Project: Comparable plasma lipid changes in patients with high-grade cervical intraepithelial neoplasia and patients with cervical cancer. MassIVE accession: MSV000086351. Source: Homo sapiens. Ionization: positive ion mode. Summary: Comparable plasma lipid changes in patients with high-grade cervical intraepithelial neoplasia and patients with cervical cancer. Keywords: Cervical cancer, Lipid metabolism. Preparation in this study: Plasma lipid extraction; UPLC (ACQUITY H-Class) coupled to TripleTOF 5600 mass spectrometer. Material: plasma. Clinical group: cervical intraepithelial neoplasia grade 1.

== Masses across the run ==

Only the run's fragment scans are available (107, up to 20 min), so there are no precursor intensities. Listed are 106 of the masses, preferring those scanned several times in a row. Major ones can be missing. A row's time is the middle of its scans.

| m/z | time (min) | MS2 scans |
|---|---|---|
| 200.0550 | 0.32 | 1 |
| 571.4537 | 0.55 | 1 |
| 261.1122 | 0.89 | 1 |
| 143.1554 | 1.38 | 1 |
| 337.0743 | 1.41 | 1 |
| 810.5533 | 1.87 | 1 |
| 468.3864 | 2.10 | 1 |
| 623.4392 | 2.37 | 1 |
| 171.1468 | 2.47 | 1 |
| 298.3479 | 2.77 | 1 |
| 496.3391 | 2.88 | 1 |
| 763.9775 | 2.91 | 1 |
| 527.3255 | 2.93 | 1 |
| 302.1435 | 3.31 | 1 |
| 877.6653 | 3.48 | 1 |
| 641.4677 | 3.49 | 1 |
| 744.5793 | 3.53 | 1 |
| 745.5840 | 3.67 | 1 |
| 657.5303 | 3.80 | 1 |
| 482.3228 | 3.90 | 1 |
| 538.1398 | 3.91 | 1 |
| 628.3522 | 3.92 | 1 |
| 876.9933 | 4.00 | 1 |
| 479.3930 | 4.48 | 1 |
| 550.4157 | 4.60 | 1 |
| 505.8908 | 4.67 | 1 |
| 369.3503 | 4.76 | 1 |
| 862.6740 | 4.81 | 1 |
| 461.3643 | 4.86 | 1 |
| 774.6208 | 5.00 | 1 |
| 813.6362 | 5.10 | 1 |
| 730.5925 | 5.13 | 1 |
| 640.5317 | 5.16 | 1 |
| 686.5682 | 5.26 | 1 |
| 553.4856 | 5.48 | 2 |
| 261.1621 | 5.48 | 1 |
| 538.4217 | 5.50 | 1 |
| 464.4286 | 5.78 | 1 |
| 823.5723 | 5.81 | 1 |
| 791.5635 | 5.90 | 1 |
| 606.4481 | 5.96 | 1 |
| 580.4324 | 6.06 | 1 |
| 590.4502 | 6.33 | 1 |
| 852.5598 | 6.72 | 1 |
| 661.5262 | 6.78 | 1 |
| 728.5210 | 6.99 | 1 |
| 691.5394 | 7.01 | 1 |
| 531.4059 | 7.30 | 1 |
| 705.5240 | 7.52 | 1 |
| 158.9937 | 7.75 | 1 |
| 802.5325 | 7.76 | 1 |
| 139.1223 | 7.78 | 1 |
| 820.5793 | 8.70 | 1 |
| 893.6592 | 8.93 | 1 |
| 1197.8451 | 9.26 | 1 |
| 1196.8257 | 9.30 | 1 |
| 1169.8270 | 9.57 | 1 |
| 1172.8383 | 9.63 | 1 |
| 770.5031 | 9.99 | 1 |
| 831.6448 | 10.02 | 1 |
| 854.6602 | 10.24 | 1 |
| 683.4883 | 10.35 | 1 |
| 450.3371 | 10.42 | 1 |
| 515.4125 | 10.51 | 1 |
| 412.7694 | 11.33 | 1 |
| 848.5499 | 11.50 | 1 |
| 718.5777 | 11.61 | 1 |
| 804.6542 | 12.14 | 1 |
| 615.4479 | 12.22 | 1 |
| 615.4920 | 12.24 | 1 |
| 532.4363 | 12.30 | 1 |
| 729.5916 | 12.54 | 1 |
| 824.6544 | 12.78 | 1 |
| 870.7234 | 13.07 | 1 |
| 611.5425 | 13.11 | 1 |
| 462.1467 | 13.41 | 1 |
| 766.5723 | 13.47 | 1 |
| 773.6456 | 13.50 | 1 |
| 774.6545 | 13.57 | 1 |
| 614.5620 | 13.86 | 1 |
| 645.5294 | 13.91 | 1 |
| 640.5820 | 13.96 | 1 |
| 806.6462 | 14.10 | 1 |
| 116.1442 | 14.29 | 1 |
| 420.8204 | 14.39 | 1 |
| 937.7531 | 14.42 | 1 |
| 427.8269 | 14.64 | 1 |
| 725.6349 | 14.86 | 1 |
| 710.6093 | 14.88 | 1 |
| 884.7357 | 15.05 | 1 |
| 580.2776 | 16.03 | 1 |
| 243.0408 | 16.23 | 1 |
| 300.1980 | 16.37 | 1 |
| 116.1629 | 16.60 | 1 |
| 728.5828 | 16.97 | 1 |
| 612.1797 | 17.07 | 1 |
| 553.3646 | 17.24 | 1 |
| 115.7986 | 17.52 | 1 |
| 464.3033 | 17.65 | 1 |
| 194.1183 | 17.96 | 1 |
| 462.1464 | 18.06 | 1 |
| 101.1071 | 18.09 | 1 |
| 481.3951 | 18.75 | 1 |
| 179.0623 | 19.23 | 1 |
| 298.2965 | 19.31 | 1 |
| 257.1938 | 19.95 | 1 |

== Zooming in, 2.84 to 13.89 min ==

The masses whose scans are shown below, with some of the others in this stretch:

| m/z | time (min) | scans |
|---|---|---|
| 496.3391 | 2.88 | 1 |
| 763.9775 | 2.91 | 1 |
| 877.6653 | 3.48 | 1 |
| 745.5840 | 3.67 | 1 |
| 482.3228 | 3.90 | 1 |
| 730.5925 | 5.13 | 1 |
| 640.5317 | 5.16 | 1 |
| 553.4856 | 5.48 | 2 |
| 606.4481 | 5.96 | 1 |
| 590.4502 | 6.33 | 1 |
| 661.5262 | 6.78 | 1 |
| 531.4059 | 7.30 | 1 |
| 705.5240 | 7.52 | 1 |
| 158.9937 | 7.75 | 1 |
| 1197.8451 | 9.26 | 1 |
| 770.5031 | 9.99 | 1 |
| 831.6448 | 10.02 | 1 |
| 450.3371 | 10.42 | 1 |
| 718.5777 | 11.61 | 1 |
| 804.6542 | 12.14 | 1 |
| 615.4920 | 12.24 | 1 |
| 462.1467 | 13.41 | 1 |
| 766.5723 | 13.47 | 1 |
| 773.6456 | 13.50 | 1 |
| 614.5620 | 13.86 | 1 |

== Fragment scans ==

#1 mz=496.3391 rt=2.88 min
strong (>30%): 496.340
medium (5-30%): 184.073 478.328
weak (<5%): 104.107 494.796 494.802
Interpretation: Ion formula probably C24H51NO7P+.

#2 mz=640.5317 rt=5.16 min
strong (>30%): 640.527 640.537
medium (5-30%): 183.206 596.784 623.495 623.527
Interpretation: Reads as inorganic or metal-containing ion.

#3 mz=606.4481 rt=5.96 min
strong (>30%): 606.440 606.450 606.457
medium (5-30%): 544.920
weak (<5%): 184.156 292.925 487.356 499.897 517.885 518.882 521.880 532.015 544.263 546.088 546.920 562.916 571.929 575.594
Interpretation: Ion formula probably C32H65NO7P+. This scan alone may not settle the call.

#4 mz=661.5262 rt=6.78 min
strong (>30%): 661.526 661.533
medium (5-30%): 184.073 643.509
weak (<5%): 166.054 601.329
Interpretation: Ion C36H74N2O6P+, likely [M+H]+ of C36H73N2O6P; structure open.
Fragment ions: 184.073 C5H15NO4P+; 661.526 precursor; 661.533 precursor

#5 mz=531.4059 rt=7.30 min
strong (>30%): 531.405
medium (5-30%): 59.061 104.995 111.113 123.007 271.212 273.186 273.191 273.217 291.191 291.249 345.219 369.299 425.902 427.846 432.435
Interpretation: [M+H]+ of C30H58O5S; a weak lead is Didodecyl 3,3'-sulphinylbispropionate, CCCCCCCCCCCCOC(=O)CC[S+]([O-])CCC(=O)OCCCCCCCCCCCC or something close to it. This scan alone may not settle the call.
Fragment ions: 273.191 C15H29O2S+; 369.299 C22H41O4+ loss of C8H18OS; 531.405 precursor

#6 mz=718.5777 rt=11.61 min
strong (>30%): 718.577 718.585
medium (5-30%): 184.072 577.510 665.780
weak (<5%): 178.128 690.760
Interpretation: Ion formula probably C40H81NO7P+.
Fragment ions: 184.072 C5H15NO4P+; 718.577 precursor

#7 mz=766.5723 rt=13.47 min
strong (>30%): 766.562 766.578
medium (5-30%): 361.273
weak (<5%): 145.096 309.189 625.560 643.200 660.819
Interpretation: Ion formula probably C44H81NO7P+.

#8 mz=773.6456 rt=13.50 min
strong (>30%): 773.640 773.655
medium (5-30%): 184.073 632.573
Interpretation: Probably SM 39:1;O2, C44H89N2O6P, as [M+H]+.
Fragment ions: 184.073 C5H15NO4P+; 632.573 C37H79NO4P+ loss of C7H11NO2; 773.655 precursor

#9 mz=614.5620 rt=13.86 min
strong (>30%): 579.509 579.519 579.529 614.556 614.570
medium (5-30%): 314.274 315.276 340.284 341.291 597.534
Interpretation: Reads as inorganic or metal-containing ion.

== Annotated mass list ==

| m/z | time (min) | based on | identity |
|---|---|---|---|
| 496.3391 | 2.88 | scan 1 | tentatively C24H51NO7P+ |
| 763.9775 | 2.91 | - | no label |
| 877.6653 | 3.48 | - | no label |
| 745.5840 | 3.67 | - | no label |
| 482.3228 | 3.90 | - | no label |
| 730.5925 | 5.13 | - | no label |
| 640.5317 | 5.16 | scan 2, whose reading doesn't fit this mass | no label |
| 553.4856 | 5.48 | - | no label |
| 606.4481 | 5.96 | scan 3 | tentatively C32H65NO7P+ |
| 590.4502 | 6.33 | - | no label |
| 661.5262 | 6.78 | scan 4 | probably C36H73N2O6P [M+H]+ |
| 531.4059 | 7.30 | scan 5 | tentatively Didodecyl 3,3'-sulphinylbispropionate or an isomer, C30H58O5S [M+H]+, usually a lab contaminant |
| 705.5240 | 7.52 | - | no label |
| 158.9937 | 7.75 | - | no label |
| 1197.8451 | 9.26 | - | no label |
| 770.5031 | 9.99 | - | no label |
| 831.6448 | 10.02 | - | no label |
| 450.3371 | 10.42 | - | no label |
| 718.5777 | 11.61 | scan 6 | tentatively C40H81NO7P+ |
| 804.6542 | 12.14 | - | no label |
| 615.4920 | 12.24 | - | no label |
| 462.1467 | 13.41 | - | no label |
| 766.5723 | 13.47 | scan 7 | tentatively C44H81NO7P+ |
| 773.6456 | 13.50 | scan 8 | likely SM 39:1;O2, C44H89N2O6P [M+H]+ |
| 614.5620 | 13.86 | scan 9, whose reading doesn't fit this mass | no label |